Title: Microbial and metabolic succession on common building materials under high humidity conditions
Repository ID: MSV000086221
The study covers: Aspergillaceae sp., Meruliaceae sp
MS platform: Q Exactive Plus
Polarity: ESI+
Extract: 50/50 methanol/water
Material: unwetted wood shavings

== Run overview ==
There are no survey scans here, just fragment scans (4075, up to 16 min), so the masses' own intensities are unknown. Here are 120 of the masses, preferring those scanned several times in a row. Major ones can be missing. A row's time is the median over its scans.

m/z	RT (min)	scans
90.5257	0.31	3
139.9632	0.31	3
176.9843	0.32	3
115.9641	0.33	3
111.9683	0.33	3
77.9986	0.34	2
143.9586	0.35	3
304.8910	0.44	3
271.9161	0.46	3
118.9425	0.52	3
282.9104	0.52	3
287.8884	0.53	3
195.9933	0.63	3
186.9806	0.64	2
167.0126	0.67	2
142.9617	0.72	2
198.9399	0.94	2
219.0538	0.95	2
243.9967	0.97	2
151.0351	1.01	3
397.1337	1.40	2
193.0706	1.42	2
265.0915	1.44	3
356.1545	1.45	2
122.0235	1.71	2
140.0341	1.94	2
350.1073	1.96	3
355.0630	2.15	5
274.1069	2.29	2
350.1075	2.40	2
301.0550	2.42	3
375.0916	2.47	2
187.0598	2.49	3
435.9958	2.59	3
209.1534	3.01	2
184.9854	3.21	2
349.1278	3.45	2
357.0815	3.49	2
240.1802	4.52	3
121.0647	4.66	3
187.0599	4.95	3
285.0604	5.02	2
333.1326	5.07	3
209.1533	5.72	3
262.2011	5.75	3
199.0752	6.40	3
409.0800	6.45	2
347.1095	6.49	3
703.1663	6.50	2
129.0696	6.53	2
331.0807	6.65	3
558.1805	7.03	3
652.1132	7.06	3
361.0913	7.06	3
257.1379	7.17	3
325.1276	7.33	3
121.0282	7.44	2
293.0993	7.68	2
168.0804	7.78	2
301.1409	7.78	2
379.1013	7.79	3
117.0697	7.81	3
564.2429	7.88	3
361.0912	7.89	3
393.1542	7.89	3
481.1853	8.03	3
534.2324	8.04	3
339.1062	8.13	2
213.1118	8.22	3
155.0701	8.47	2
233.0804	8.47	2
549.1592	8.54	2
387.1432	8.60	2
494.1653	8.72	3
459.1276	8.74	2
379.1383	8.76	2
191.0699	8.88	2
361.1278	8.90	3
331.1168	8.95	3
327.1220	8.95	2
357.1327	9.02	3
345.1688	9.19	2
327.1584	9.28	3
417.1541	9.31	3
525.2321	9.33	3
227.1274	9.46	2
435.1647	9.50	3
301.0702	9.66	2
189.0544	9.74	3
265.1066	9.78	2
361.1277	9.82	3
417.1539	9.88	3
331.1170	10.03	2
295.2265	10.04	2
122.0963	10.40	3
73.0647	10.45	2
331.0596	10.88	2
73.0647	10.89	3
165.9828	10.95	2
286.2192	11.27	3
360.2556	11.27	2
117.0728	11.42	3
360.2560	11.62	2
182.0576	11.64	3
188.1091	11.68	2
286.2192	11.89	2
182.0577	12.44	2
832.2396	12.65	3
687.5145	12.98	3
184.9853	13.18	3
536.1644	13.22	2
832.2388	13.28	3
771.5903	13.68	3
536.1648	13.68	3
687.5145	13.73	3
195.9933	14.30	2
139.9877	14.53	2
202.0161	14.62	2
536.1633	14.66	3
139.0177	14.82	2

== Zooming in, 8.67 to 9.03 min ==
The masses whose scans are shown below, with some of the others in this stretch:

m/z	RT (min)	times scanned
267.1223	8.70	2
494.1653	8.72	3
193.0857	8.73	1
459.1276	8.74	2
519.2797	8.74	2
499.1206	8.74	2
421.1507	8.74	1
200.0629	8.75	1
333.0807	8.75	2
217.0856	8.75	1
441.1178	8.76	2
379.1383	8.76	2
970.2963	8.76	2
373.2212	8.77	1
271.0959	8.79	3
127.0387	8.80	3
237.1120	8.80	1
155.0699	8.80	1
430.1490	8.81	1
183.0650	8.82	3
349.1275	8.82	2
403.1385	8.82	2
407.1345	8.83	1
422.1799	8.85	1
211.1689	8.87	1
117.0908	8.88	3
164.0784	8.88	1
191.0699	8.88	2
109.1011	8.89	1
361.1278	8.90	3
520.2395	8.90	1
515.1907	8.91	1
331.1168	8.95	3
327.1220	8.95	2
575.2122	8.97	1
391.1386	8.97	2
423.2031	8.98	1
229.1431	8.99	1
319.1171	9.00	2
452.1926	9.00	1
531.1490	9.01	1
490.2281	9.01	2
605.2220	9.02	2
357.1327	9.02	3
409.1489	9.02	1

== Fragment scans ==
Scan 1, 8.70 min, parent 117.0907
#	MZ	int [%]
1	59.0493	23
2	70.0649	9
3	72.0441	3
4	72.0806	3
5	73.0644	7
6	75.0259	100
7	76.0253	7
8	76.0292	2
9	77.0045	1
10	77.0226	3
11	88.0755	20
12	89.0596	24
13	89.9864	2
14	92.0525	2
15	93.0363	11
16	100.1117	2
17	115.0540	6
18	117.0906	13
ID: Composition C6H13O2+; not identified further. This scan alone may not settle the call. Some main peaks are unassigned, so the spectrum may be mixed.

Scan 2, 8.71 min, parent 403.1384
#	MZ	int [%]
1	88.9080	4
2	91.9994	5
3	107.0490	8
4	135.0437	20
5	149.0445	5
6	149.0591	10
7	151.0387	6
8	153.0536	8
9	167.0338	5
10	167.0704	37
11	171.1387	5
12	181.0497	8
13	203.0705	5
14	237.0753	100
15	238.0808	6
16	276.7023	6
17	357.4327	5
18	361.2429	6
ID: Likely formula C21H22O8 ([M+H]+, ion C21H23O8+).
Annotated peaks: 107.0490 C7H7O+; 135.0437 C8H7O2+; 149.0445 C5H9O5+; 149.0591 C9H9O2+; 151.0387 C8H7O3+; 153.0536 C8H9O3+; 167.0338 C8H7O4+; 167.0704 C9H11O3+; 181.0497 C9H9O4+; 203.0705 C12H11O3+; 237.0753 C12H13O5+

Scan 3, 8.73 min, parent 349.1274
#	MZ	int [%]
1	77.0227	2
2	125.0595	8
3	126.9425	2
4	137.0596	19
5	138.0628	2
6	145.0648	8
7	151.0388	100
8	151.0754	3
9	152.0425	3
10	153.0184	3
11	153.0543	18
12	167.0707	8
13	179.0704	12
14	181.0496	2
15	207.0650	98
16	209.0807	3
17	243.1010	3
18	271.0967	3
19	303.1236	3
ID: Composition C18H21O7+; not identified further.
Annotated peaks: 125.0595 C7H9O2+; 137.0596 C8H9O2+; 145.0648 C10H9O+; 151.0388 C8H7O3+; 153.0543 C8H9O3+; 167.0707 C9H11O3+; 179.0704 C10H11O3+; 207.0650 C11H11O4+

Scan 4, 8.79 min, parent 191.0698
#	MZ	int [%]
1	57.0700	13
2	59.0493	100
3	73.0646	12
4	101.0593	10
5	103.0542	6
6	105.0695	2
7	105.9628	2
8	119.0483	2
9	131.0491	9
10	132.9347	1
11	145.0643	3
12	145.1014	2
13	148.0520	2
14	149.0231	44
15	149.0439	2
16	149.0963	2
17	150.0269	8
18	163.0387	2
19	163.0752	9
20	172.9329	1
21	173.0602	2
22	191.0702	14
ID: Composition C11H11O3+; not identified further. May be an in-source fragment.
Annotated peaks: 59.0493 C3H7O+; 103.0542 C8H7+ loss of C3H4O3; 131.0491 C9H7O+ loss of C2H4O2; 149.0231 C8H5O3+ loss of C3H6; 163.0752 C10H11O2+ loss of CO; 191.0702 C11H11O3+ (precursor)

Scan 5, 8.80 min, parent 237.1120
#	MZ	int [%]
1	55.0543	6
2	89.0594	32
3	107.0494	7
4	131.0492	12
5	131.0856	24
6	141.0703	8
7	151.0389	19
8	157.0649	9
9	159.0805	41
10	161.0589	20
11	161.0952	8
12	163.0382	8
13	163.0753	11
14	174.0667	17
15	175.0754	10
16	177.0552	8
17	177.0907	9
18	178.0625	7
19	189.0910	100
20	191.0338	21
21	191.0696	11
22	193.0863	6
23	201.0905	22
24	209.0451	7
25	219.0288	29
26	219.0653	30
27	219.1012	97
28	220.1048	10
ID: Likely formula C13H16O4 ([M+H]+, ion C13H17O4+).
Annotated peaks: 55.0543 C4H7+; 89.0594 C4H9O2+; 107.0494 C7H7O+; 131.0492 C9H7O+; 131.0856 C10H11+; 141.0703 C11H9+; 151.0389 C8H7O3+ loss of C5H10O; 157.0649 C11H9O+; 159.0805 C11H11O+ loss of C2H6O3; 161.0589 C10H9O2+ loss of C3H8O2; 161.0952 C11H13O+ loss of C2H4O3; 163.0382 C9H7O3+ loss of C4H10O; 163.0753 C10H11O2+ loss of C3H6O2; 174.0667 C11H10O2+•; 175.0754 C11H11O2+ loss of C2H6O2; 177.0552 C10H9O3+ loss of C3H8O; 177.0907 C11H13O2+ loss of C2H4O2; 189.0910 C12H13O2+ loss of CH4O2; 191.0696 C11H11O3+ loss of C2H6O; 193.0863 C11H13O3+ loss of C2H4O; 201.0905 C13H13O2+ loss of 2 H2O; 219.1012 C13H15O3+ loss of H2O
Candidates for C13H16O4 [M+H]+, with the chance of each: COc1cc(C2OCC3COCC32)ccc1O (0.28); COc1cc(C23COCC2COC3)ccc1O (0.14); none of these (0.58)

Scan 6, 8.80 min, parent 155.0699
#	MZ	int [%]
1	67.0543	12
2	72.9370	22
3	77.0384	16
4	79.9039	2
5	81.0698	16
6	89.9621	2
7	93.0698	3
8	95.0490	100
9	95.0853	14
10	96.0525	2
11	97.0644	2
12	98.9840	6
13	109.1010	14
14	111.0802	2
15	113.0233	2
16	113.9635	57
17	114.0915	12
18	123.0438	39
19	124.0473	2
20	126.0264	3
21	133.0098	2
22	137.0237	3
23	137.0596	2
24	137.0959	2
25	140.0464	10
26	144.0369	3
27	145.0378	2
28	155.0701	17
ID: Composition C8H11O3+; not identified further. Class: Phenols. May be an in-source fragment.
Annotated peaks: 67.0543 C5H7+ loss of C3H4O3; 77.0384 C6H5+ loss of C2H6O3; 81.0698 C6H9+ loss of C2H2O3; 95.0490 C6H7O+ loss of C2H4O2; 123.0438 C7H7O2+ loss of CH4O; 155.0701 C8H11O3+ (precursor)

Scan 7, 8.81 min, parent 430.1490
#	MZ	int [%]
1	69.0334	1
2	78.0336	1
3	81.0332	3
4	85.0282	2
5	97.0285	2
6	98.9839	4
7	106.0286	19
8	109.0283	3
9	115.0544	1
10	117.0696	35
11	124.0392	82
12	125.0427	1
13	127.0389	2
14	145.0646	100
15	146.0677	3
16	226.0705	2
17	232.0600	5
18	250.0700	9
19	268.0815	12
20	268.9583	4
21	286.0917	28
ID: Candidate ion formulas, none certain: C22H24NO8+ 0.89. Under C22H24NO8+: peaks explained: 286.0917 C12H16NO7+, 268.0815 C12H14NO6+, 250.0700 C12H12NO5+, 232.0600 C12H10NO4+, 145.0646 C10H9O+, 117.0696 C9H9+.

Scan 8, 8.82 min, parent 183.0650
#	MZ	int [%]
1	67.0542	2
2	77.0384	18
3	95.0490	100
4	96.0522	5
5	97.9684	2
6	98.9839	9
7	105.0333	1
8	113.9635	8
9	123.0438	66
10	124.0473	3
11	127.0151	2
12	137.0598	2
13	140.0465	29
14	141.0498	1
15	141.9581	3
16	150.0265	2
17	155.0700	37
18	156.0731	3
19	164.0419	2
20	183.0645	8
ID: Neutral formula C9H10O4 ([M+H]+); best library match Syringaldehyde, SMILES COc1cc(C=O)cc(OC)c1O. Compound class: Benzenoids > Phenols.
Annotated peaks: 67.0542 C5H7+; 77.0384 C6H5+ phenyl; 95.0490 C6H7O+ loss of C3H4O3; 123.0438 C7H7O2+ loss of C2H4O2; 140.0465 C7H8O3+•; 155.0700 C8H11O3+ loss of CO; 183.0645 C9H11O4+ (precursor)

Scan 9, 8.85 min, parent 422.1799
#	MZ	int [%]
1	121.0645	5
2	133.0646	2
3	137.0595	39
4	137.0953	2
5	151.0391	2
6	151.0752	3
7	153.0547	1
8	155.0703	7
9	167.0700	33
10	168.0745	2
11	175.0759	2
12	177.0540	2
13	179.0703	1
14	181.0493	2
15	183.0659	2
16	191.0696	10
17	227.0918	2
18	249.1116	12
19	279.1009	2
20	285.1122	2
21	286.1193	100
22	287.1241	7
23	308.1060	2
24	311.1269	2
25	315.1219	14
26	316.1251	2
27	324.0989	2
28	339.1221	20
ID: Likely formula C21H24O8 ([M+NH4]+, ion C21H28NO8+).
Annotated peaks: 121.0645 C8H9O+; 137.0595 C8H9O2+; 155.0703 C8H11O3+; 167.0700 C9H11O3+; 191.0696 C11H11O3+; 249.1116 C14H17O4+; 286.1193 C17H18O4+•; 315.1219 C18H19O5+; 339.1221 C20H19O5+

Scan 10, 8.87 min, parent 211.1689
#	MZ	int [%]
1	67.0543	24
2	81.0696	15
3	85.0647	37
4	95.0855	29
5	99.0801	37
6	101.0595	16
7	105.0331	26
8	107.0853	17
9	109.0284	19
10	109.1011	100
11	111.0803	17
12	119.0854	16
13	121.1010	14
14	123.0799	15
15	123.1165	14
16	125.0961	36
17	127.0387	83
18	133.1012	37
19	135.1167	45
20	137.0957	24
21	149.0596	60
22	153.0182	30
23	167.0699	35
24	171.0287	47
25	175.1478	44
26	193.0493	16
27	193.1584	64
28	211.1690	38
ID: Composition C13H23O2+; not identified further.
Annotated peaks: 67.0543 C5H7+; 81.0696 C6H9+; 85.0647 C5H9O+; 95.0855 C7H11+; 99.0801 C6H11O+; 101.0595 C5H9O2+; 107.0853 C8H11+; 109.1011 C8H13+; 111.0803 C7H11O+; 121.1010 C9H13+ loss of C4H10O2; 123.0799 C8H11O+ loss of C5H12O; 123.1165 C9H15+ loss of C4H8O2; 125.0961 C8H13O+ loss of C5H10O; 133.1012 C10H13+; 135.1167 C10H15+ loss of C3H8O2; 137.0957 C9H13O+ loss of C4H10O; 175.1478 C13H19+ loss of 2 H2O; 193.1584 C13H21O+ loss of H2O; 211.1690 C13H23O2+ (precursor)

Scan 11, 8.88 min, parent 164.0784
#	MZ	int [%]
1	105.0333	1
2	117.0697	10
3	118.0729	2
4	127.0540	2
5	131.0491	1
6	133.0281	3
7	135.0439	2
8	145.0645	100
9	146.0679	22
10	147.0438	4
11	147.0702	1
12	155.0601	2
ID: Ion formula probably C10H11O2+. What was isolated is the M+1 isotope of that ion.

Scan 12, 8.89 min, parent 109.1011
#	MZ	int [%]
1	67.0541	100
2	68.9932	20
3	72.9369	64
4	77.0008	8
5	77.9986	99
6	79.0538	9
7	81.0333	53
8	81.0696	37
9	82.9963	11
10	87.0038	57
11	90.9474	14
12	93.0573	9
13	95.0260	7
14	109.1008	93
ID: Ion formula probably C8H13+. May be an in-source fragment.

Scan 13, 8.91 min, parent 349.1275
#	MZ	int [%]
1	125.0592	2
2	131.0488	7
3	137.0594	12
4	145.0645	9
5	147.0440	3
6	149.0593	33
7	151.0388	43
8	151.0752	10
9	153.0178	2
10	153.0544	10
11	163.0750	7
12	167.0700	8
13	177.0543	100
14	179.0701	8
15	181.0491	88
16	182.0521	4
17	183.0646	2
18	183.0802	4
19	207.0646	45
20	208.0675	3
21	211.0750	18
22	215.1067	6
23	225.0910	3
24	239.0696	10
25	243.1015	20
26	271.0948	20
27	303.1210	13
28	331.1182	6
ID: Composition C18H21O7+; not identified further.
Annotated peaks: 131.0488 C9H7O+; 137.0594 C8H9O2+; 145.0645 C10H9O+; 149.0593 C9H9O2+; 151.0388 C8H7O3+; 151.0752 C9H11O2+; 153.0544 C8H9O3+; 163.0750 C10H11O2+; 167.0700 C9H11O3+; 177.0543 C10H9O3+; 179.0701 C10H11O3+; 181.0491 C9H9O4+; 207.0646 C11H11O4+; 211.0750 C14H11O2+; 215.1067 C14H15O2+; 239.0696 C15H11O3+; 243.1015 C15H15O3+; 331.1182 C18H19O6+ loss of H2O

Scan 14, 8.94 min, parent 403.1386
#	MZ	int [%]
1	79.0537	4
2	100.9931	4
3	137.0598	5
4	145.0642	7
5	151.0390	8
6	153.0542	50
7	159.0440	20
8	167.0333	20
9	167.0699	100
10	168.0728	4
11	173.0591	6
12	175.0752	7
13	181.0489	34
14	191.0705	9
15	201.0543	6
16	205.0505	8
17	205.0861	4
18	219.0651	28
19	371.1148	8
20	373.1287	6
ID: Composition C21H23O8+; not identified further.
Annotated peaks: 137.0598 C8H9O2+; 145.0642 C10H9O+; 151.0390 C8H7O3+; 153.0542 C8H9O3+; 159.0440 C10H7O2+; 167.0333 C8H7O4+; 167.0699 C9H11O3+; 173.0591 C11H9O2+; 175.0752 C11H11O2+; 181.0489 C9H9O4+; 191.0705 C11H11O3+; 201.0543 C12H9O3+; 205.0861 C12H13O3+; 219.0651 C12H11O4+; 373.1287 C20H21O7+ loss of CH2O

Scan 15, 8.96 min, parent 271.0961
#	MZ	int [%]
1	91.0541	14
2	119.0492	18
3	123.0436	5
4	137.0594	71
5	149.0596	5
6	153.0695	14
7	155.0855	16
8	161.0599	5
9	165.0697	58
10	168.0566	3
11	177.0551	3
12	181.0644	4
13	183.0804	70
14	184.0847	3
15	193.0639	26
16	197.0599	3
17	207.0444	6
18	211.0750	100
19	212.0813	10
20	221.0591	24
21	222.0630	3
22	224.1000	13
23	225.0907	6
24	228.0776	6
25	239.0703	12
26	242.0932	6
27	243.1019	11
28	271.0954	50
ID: Composition C16H15O4+; not identified further. Class: Stilbenes.
Annotated peaks: 91.0541 C7H7+; 119.0492 C8H7O+; 123.0436 C7H7O2+; 137.0594 C8H9O2+; 149.0596 C9H9O2+; 153.0695 C12H9+; 155.0855 C12H11+; 161.0599 C10H9O2+; 165.0697 C13H9+; 181.0644 C13H9O+ loss of C3H6O3; 183.0804 C13H11O+ loss of C3H4O3; 193.0639 C14H9O+ loss of C2H6O3; 211.0750 C14H11O2+ loss of C2H4O2; 221.0591 C15H9O2+; 225.0907 C15H13O2+ loss of CH2O2; 239.0703 C15H11O3+ loss of CH4O; 243.1019 C15H15O3+ loss of CO; 271.0954 C16H15O4+ (precursor)

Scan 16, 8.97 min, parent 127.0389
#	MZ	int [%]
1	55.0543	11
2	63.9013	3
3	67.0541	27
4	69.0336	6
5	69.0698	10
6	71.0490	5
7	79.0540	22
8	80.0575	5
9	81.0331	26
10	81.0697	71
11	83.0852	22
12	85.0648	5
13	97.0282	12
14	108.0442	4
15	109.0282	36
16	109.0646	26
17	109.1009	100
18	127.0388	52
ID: Ion formula probably C6H7O3+. May be an in-source fragment. Some main peaks are unassigned, so the spectrum may be mixed.

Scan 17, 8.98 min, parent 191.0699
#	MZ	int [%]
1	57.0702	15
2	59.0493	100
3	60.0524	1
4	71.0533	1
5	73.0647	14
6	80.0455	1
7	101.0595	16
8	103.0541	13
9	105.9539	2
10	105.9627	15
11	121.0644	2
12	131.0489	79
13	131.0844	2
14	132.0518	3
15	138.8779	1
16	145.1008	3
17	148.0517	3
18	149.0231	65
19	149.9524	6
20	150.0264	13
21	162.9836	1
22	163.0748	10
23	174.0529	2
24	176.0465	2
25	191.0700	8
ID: Composition C11H11O3+; not identified further.
Annotated peaks: 59.0493 C3H7O+; 103.0541 C8H7+ loss of C3H4O3; 131.0489 C9H7O+ loss of C2H4O2; 149.0231 C8H5O3+ loss of C3H6; 163.0748 C10H11O2+ loss of CO; 191.0700 C11H11O3+ (precursor)

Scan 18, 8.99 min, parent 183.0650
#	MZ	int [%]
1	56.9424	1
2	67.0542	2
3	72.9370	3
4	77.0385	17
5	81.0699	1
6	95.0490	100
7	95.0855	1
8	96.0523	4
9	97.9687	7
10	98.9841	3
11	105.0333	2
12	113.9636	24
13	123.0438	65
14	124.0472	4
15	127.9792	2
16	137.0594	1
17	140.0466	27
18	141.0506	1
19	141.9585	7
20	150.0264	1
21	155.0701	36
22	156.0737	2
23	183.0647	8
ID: Level 2: Syringaldehyde | C9H10O4 | [M+H]+ | COc1cc(C=O)cc(OC)c1O. (Phenols).
Annotated peaks: 67.0542 C5H7+; 77.0385 C6H5+ phenyl; 95.0490 C6H7O+ loss of C3H4O3; 123.0438 C7H7O2+ loss of C2H4O2; 140.0466 C7H8O3+•; 155.0701 C8H11O3+ loss of CO; 183.0647 C9H11O4+ (precursor)

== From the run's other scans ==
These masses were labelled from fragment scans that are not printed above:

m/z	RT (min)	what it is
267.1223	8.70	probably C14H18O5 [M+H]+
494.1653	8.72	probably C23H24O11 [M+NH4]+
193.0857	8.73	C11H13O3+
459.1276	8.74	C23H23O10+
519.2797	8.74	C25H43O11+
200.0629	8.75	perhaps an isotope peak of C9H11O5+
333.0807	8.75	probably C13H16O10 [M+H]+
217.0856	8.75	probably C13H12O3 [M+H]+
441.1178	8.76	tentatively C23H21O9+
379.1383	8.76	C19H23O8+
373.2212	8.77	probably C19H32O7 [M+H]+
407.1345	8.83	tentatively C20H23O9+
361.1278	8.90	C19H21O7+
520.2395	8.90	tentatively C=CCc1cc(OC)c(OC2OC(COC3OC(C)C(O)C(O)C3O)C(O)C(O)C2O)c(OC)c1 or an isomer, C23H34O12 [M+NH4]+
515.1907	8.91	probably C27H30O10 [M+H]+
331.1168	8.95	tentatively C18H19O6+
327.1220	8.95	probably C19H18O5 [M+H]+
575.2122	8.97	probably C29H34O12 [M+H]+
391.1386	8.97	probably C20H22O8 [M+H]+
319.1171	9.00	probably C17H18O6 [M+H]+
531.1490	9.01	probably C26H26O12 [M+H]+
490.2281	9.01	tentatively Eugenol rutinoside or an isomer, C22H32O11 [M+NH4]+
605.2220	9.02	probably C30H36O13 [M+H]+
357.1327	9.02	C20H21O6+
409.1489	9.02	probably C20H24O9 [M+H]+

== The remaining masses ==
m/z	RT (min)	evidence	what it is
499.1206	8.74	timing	probably [M+Na]+ of the molecule that gives 494.1653 (C23H24O11)
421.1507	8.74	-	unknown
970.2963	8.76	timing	probably [2M+NH4]+ of the molecule that gives 494.1653 (C23H24O11)
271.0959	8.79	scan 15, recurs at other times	C16H15O4+ (perhaps background, or a peak's tail)
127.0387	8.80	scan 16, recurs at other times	tentatively C6H7O3+ (the spectrum may be mixed) (perhaps background, or a peak's tail)
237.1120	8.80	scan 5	probably C13H16O4 [M+H]+
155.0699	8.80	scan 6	C8H11O3+
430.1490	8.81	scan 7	unknown
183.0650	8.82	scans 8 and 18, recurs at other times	putatively Syringaldehyde, C9H10O4 [M+H]+ (perhaps background, or a peak's tail)
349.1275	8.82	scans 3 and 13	C18H21O7+
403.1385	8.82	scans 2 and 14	probably C21H22O8 [M+H]+
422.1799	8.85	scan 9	probably C21H24O8 [M+NH4]+
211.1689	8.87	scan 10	C13H23O2+
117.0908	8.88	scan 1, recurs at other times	probably C6H13O2+ (the spectrum may be mixed) (perhaps background, or a peak's tail)
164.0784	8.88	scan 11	perhaps an isotope peak of C10H11O2+
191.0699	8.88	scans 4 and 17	C11H11O3+
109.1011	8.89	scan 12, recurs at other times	tentatively C8H13+ (perhaps background, or a peak's tail)
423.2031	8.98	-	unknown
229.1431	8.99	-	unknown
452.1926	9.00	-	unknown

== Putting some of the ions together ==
- At 8.72 min, 3 masses probably come from one molecule, C23H24O11: 494.1653 [M+NH4]+, 499.1206 [M+Na]+ and 970.2963 [2M+NH4]+.